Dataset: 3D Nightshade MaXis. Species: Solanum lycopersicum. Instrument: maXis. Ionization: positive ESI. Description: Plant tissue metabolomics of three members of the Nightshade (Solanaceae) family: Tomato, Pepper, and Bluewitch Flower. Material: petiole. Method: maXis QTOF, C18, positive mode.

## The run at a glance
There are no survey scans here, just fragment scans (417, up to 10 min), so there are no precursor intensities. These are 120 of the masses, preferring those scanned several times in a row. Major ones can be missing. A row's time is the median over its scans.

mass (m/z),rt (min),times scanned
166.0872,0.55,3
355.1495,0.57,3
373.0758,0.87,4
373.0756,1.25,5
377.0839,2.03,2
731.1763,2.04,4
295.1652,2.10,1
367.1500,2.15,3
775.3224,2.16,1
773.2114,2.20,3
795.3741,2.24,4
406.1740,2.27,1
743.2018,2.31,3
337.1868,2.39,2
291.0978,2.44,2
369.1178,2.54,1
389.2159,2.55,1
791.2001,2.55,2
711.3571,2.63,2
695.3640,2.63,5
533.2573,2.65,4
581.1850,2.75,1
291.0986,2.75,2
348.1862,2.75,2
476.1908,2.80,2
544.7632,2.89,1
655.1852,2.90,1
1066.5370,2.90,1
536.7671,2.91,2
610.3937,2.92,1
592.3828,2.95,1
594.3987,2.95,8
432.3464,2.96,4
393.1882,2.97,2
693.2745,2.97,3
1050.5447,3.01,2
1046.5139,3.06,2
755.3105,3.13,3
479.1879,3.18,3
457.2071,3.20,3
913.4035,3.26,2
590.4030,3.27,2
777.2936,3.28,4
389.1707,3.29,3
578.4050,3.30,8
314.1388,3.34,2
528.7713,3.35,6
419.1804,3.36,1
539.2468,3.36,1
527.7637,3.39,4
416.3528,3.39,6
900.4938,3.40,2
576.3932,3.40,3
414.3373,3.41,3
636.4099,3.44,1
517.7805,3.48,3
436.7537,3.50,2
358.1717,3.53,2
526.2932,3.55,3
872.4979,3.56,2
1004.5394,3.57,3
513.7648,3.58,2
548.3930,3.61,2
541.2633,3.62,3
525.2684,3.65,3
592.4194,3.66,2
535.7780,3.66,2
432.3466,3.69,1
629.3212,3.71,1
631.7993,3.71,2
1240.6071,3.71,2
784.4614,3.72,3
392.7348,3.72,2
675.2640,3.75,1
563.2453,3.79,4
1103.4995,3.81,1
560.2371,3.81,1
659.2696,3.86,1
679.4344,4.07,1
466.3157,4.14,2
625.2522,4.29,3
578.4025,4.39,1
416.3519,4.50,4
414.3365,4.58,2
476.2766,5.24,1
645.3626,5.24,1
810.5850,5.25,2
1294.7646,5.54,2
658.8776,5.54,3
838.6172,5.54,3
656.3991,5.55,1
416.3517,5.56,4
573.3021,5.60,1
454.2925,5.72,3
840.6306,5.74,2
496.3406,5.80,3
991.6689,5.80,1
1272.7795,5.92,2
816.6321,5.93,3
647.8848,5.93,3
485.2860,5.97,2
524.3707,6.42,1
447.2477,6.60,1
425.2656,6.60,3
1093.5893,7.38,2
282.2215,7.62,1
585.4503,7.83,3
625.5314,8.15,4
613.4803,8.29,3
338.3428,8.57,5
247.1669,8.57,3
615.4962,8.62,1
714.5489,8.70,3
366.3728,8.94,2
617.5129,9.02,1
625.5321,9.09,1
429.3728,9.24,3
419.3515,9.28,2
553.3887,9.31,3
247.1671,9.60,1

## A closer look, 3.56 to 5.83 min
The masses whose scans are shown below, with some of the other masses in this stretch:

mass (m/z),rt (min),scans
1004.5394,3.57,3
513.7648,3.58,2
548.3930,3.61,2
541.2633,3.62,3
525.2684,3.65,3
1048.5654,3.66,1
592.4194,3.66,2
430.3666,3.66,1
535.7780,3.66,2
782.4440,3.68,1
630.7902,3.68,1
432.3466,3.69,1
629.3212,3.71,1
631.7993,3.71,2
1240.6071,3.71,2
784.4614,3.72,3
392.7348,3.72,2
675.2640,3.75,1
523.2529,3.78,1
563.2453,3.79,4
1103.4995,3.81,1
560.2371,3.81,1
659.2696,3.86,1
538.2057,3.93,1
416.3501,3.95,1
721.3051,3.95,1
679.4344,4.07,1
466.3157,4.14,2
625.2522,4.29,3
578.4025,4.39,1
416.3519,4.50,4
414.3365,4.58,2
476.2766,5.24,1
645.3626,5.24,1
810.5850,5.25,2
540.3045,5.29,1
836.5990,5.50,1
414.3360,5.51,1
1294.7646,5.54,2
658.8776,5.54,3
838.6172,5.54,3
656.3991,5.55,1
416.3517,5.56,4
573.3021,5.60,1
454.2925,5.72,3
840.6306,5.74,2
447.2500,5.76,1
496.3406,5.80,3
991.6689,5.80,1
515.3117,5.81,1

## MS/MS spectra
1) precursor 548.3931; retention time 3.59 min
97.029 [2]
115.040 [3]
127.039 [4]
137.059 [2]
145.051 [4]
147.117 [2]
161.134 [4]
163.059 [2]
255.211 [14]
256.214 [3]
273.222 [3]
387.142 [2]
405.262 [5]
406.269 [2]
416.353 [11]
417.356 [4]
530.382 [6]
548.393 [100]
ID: Ion C32H54NO6+, likely [M+H]+ of C32H53NO6; structure open. Likely class: Steroids and steroid derivatives.
Structure candidates for C32H53NO6 [M+H]+, most likely first: CC1CCC2(NC1)OC1CC3C4CCC5CC(OC6OCC(O)C(O)C6O)CCC5(C)C4CCC3(C)C1C2C (in silico) (0.17); not listed (0.83)
Peaks: 97.029 = C5H5O2+; 115.040 = C5H7O3+; 127.039 = C6H7O3+; 145.051 = C6H9O4+; 147.117 = C11H15+; 161.134 = C12H17+; 255.211 = C19H27+; 273.222 = C19H29O+; 416.353 = C27H46NO2+ (loss of C5H8O4); 548.393 = C32H54NO6+ (precursor)

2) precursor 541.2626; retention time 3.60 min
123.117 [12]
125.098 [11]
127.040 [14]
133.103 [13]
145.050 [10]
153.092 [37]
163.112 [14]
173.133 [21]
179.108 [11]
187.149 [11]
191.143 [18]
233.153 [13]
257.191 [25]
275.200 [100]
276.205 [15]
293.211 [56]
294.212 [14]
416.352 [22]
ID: Ion C27H41O11+, likely [M+H]+ of C27H40O11; structure open.
Peaks: 123.117 = C9H15+; 127.040 = C6H7O3+; 145.050 = C6H9O4+; 153.092 = C9H13O2+; 163.112 = C11H15O+; 173.133 = C13H17+; 179.108 = C11H15O2+; 187.149 = C14H19+; 191.143 = C13H19O+; 257.191 = C18H25O+; 275.200 = C18H27O2+; 293.211 = C18H29O3+

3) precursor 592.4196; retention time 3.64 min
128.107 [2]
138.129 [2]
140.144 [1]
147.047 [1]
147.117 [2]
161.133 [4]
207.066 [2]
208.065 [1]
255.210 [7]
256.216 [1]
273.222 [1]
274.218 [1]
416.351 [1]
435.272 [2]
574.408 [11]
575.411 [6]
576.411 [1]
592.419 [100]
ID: Tentative composition C34H58NO7+. A better scan would help confirm this.

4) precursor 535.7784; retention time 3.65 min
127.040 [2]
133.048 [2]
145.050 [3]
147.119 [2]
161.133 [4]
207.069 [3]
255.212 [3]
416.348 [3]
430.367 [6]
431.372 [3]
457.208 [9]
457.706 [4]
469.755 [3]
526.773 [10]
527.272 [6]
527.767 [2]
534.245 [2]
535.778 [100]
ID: Small ions: 161.133 C12H17+.

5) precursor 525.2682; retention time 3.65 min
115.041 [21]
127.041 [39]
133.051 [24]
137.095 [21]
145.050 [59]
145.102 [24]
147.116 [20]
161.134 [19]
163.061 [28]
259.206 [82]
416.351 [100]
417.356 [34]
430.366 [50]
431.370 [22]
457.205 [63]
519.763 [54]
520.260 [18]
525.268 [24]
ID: Small ions: 161.134 C12H17+, 145.102 C11H13+.

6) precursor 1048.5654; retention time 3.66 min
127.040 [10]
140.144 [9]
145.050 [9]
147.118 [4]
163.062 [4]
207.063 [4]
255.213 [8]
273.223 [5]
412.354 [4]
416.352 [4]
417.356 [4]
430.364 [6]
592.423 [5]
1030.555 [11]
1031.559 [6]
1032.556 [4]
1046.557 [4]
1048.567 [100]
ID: Ion C51H86NO21+, likely [M+H]+ of C51H85NO21; structure open. Likely class: Steroids and steroid derivatives.
Peaks: 127.040 = C6H7O3+; 140.144 = C9H18N+; 145.050 = C6H9O4+; 147.118 = C11H15+; 163.062 = C9H9NO2+•; 255.213 = C19H27+; 273.223 = C19H29O+; 430.364 = C32H46+•; 592.423 = C34H58NO7+; 1032.556 = C51H84O21+•; 1048.567 = C51H86NO21+ (precursor)

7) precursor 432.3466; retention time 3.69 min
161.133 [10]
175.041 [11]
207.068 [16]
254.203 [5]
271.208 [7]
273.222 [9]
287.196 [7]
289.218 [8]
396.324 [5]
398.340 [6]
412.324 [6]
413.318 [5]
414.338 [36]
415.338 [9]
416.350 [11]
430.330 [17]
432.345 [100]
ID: Mass differences fit H2O to 414.338. Small ions: 161.133 C12H17+.

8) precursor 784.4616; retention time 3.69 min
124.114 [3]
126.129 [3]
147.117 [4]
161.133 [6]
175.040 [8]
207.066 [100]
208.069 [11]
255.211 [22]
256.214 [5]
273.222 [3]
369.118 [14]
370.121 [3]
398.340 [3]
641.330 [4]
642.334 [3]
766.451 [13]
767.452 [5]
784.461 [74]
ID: Ion C44H66NO11+, likely [M+H]+ of C44H65NO11; structure open. Likely class: Steroids and steroid derivatives.
Structure candidates for C44H65NO11 [M+H]+, most likely first: COc1cc(C=CC(=O)OCC2OC(OC3CCC4(C)C(CCC5C4CCC4(C)C5CC5OC6(CCC(C)CN6)C(C)C54)C3)C(O)C(O)C2O)cc(OC)c1O (in silico) (0.14); COc1cc(C=CC(=O)OC2C(OC3CCC4(C)C(CCC5C4CCC4(C)C5CC5OC6(CCC(C)CN6)C(C)C54)C3)OC(CO)C(O)C2O)cc(OC)c1O (in silico) (0.05); not listed (0.81)
Peaks: 147.117 = C11H15+; 161.133 = C12H17+; 175.040 = C10H7O3+; 207.066 = C11H11O4+; 255.211 = C19H27+; 369.118 = C17H21O9+; 766.451 = C44H64NO10+ (loss of H2O); 784.461 = C44H66NO11+ (precursor)

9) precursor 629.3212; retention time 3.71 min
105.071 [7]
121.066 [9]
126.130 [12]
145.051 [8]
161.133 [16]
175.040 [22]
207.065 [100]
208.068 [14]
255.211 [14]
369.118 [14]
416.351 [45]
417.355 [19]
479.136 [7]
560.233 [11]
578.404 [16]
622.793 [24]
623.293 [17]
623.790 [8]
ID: Small ions: 161.133 C12H17+, 121.066 C8H9O+, 105.071 C8H9+.

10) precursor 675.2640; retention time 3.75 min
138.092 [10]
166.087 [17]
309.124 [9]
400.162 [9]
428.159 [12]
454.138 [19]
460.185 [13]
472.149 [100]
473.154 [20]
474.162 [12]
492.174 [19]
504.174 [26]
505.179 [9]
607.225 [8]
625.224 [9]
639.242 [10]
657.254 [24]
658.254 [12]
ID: Ion C35H39N4O10+, likely [M+H]+ of C35H38N4O10; structure open. Likely class: Tetrapyrroles and derivatives.
Peaks: 138.092 = C8H12NO+; 166.087 = C9H12NO2+; 309.124 = C18H17N2O3+; 400.162 = C18H26NO9+; 454.138 = C23H22N2O8+•; 460.185 = C23H28N2O8+•; 492.174 = C23H28N2O10+•; 504.174 = C24H28N2O10+•; 607.225 = C34H31N4O7+

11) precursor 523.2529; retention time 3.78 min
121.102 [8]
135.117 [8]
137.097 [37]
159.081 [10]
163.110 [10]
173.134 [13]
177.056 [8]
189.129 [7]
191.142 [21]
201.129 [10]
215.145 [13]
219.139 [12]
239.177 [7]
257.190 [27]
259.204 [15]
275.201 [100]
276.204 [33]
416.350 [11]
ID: Tentative composition C27H39O10+.
Structure candidates for C27H38O10 [M+H]+, most likely first: CC(C=CC1=C(C)C(=O)CCC1(C)C)=CC=CC(C)OC1OC(COC(=O)CC(=O)O)C(O)C(O)C1O (in silico) (0.12); not listed (0.88)
Peaks: 121.102 = C9H13+; 135.117 = C10H15+; 137.097 = C9H13O+; 159.081 = C11H11O+; 173.134 = C13H17+; 177.056 = C10H9O3+; 189.129 = C13H17O+; 201.129 = C14H17O+; 215.145 = C15H19O+; 219.139 = C14H19O2+; 257.190 = C18H25O+; 275.201 = C18H27O2+

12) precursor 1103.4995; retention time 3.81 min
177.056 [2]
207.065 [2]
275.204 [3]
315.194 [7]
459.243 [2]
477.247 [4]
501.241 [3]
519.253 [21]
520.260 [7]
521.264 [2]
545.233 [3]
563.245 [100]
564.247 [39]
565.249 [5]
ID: Tentative composition C54H80NaO22+. Much of the strong signal is not assigned to this ion.

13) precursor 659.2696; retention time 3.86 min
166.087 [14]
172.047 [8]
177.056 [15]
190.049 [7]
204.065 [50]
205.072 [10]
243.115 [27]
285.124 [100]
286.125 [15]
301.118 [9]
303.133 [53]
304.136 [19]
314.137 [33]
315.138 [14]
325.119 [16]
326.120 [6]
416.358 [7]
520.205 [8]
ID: Ion C35H39N4O9+, likely [M+H]+ of C35H38N4O9; structure open. Likely class: Tetrapyrroles and derivatives.
Structure candidates for C35H38N4O9 [M+H]+, most likely first: COC(=O)C1C(=O)c2c([nH]c(Cc3[nH]c(C=O)c(C)c3CCO)c2C)C1c1[nH]c(C=C2NC(=O)C(C3CO3)=C2C)c(C)c1CCC(=O)O (in silico) (0.20); not listed (0.80)
Peaks: 166.087 = C9H12NO2+; 172.047 = C3H10NO7+; 177.056 = C10H9O3+; 243.115 = C14H15N2O2+; 285.124 = C16H17N2O3+; 301.118 = C16H17N2O4+; 325.119 = C18H17N2O4+

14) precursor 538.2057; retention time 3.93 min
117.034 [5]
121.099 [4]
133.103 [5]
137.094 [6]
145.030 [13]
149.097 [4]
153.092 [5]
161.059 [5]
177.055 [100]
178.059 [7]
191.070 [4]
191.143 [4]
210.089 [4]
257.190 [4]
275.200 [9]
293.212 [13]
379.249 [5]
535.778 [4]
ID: Tentative composition C29H32NO9+.
Peaks: 117.034 = C8H5O+; 133.103 = C10H13+; 145.030 = C9H5O2+; 153.092 = C9H13O2+; 161.059 = C10H9O2+; 177.055 = C10H9O3+

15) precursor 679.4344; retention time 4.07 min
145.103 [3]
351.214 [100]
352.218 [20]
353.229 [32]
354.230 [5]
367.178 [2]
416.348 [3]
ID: Tentative composition C36H64NaO10+.

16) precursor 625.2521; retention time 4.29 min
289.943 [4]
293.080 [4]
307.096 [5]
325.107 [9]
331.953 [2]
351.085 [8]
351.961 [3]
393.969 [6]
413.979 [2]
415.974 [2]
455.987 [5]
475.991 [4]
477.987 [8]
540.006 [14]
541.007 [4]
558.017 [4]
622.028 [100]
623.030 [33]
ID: Composition C36H37N2O8+; not identified further. Much of the strong signal is not assigned to this ion.

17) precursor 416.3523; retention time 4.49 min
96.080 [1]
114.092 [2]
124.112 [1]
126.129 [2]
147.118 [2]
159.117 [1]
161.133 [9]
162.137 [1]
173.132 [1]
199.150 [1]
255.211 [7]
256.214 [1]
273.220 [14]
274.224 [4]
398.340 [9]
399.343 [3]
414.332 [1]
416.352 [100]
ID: Composition C27H46NO2+; not identified further. A better scan would help confirm this.

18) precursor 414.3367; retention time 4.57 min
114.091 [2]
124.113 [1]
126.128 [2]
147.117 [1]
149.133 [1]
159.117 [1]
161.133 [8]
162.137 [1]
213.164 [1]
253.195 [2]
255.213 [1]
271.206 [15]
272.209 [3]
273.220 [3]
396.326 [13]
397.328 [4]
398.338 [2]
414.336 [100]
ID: [M+H]+ of C27H43NO2; best candidate, uncertain: Solasodine, CC1CCC2(NC1)OC1CC3C4CC=C5CC(O)CCC5(C)C4CCC3(C)C1C2C. Likely class: Steroids and steroid derivatives.
Structure candidates for C27H43NO2 [M+H]+, most likely first: Solasodine, CC1CCC2(NC1)OC1CC3C4CC=C5CC(O)CCC5(C)C4CCC3(C)C1C2C (0.60); CC1CCC2(NC1)OC1CC3C4CCC5CCC=C(O)C5(C)C4CCC3(C)C1C2C (0.06); not listed (0.34)
Peaks: 114.091 = C6H12NO+; 124.113 = C8H14N+; 126.128 = C8H16N+; 147.117 = C11H15+; 149.133 = C11H17+; 159.117 = C12H15+; 161.133 = C12H17+; 213.164 = C16H21+; 253.195 = C19H25+ (loss of C8H19NO2); 255.213 = C19H27+ (loss of C8H17NO2); 271.206 = C19H27O+ (loss of C8H17NO); 396.326 = C27H42NO+ (loss of H2O); 414.336 = C27H44NO2+ (precursor)

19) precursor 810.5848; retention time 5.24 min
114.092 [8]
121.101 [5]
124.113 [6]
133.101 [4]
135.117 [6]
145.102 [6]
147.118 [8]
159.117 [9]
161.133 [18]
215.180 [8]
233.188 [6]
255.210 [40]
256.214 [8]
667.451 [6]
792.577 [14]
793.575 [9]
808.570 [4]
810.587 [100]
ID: Mass differences fit H2O to 792.577. Small ions: 161.133 C12H17+, 147.118 C11H15+, 145.102 C11H13+, 135.117 C10H15+, 133.101 C10H13+, 124.113 C8H14N+.

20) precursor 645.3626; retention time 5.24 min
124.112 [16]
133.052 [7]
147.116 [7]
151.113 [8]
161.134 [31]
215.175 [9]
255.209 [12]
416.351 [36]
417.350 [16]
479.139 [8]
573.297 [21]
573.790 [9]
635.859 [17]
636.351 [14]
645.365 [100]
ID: Small ions: 161.134 C12H17+, 151.113 C10H15O+, 124.112 C8H14N+.

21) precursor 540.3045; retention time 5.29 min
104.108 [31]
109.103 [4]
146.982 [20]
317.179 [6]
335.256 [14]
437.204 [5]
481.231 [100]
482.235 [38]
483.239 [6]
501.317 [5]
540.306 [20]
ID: Tentative composition C26H48NNaO7P+. A better scan would help confirm this.

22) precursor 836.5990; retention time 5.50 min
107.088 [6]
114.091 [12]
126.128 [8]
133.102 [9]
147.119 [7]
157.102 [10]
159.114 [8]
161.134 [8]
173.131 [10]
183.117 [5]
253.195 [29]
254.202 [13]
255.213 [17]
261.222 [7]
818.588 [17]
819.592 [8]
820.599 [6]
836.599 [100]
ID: Small ions: 161.134 C12H17+, 157.102 C12H13+, 133.102 C10H13+, 126.128 C8H16N+.

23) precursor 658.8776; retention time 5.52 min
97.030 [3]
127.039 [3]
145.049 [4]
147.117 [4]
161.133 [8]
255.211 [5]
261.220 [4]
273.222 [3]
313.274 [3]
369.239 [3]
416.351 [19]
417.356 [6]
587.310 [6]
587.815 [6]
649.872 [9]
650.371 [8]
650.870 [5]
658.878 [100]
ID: Small ions: 161.133 C12H17+, 97.030 C5H5O2+.

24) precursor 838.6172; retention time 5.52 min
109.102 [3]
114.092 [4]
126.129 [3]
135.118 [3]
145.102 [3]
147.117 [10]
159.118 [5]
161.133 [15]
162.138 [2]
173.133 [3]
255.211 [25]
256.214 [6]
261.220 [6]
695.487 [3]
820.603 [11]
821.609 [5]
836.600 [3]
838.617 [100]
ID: Tentative composition C51H84NO8+.
Structure candidates for C51H83NO8 [M+H]+, most likely first: CCC=CCC=CCC=CCCCCCCCC(=O)OCC1OC(OC2CCC3(C)C(CCC4C3CCC3(C)C4CC4OC5(CCC(C)CN5)C(C)C43)C2)C(O)C(O)C1O (in silico) (0.12); not listed (0.88)
Peaks: 109.102 = C8H13+; 114.092 = C6H12NO+; 126.129 = C8H16N+; 145.102 = C11H13+; 147.117 = C11H15+; 159.118 = C12H15+; 161.133 = C12H17+; 173.133 = C13H17+; 255.211 = C19H27+; 695.487 = C43H67O7+ (loss of C8H17NO); 838.617 = C51H84NO8+ (precursor)

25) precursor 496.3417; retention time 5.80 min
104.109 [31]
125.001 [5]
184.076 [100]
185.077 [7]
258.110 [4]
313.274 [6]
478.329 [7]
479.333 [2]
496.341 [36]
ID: [M+H]+ of LPC 16:0, C24H50NO7P (rule-based lipid annotation).
Peaks: 125.001 = C2H6O4P+; 184.076 = C12H10NO+; 313.274 = C19H37O3+ (loss of C5H14NO4P); 478.329 = C24H49NO6P+ (loss of H2O); 496.341 = C24H51NO7P+ (precursor)

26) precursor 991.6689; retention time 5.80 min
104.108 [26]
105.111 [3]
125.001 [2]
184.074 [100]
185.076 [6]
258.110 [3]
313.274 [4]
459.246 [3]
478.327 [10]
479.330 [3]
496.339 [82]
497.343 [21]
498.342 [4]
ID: Elutes with scan 25, and the two masses fit one molecule, C24H50NO7P, as [M+H]+ there and [2M+H]+ here. The ion is then C48H101N2O14P2+.
Peaks: 104.108 = C5H14NO+; 184.074 = C5H15NO4P+

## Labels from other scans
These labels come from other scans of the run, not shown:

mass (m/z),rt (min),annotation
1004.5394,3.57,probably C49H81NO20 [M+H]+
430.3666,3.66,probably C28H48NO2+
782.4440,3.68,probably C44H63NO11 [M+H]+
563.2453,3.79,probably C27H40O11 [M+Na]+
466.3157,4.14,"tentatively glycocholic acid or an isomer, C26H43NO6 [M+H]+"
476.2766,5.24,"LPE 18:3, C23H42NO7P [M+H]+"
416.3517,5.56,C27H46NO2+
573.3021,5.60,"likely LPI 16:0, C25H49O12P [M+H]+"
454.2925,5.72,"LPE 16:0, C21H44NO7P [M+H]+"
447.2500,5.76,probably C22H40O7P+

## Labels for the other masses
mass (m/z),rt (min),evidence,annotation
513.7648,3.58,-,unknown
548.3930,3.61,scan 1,probably C32H53NO6 [M+H]+
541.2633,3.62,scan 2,probably C27H40O11 [M+H]+
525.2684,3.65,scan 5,unknown
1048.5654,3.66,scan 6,probably C51H85NO21 [M+H]+
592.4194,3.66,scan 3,tentatively C34H58NO7+
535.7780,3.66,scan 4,unknown
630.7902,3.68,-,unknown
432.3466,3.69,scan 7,unknown
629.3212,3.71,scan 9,unknown
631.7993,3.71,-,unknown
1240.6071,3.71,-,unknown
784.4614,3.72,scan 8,probably C44H65NO11 [M+H]+
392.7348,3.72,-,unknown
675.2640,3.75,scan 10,probably C35H38N4O10 [M+H]+
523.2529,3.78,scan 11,tentatively C27H39O10+
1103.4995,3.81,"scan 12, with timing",probably [2M+Na]+ of the molecule that gives 563.2453 (C27H40O11)
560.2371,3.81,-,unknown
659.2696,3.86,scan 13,probably C35H38N4O9 [M+H]+
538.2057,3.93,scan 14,tentatively C29H32NO9+
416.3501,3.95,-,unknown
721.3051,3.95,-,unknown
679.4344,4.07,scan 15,tentatively C36H64NaO10+
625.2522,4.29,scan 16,probably C36H37N2O8+ (the spectrum may be mixed)
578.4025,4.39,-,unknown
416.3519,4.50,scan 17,probably C27H46NO2+
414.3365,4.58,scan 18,"tentatively Solasodine, C27H43NO2 [M+H]+"
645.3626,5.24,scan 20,unknown
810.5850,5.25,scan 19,unknown
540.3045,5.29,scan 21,tentatively C26H48NNaO7P+
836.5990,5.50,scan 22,unknown
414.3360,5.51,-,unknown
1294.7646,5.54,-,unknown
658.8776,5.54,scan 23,unknown
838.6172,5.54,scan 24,tentatively C51H84NO8+
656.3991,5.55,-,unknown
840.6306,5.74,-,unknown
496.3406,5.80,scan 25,"LPC 16:0, C24H50NO7P [M+H]+"
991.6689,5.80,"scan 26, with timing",probably [2M+H]+ of the molecule that gives 496.3406 (LPC 16:0)
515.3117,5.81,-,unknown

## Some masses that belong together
- At 3.79 min, 2 masses probably come from one molecule, C27H40O11: 563.2453 [M+Na]+ and 1103.4995 [2M+Na]+.
- At 5.80 min, 2 masses probably come from one molecule, LPC 16:0 (C24H50NO7P): 496.3406 [M+H]+ and 991.6689 [2M+H]+.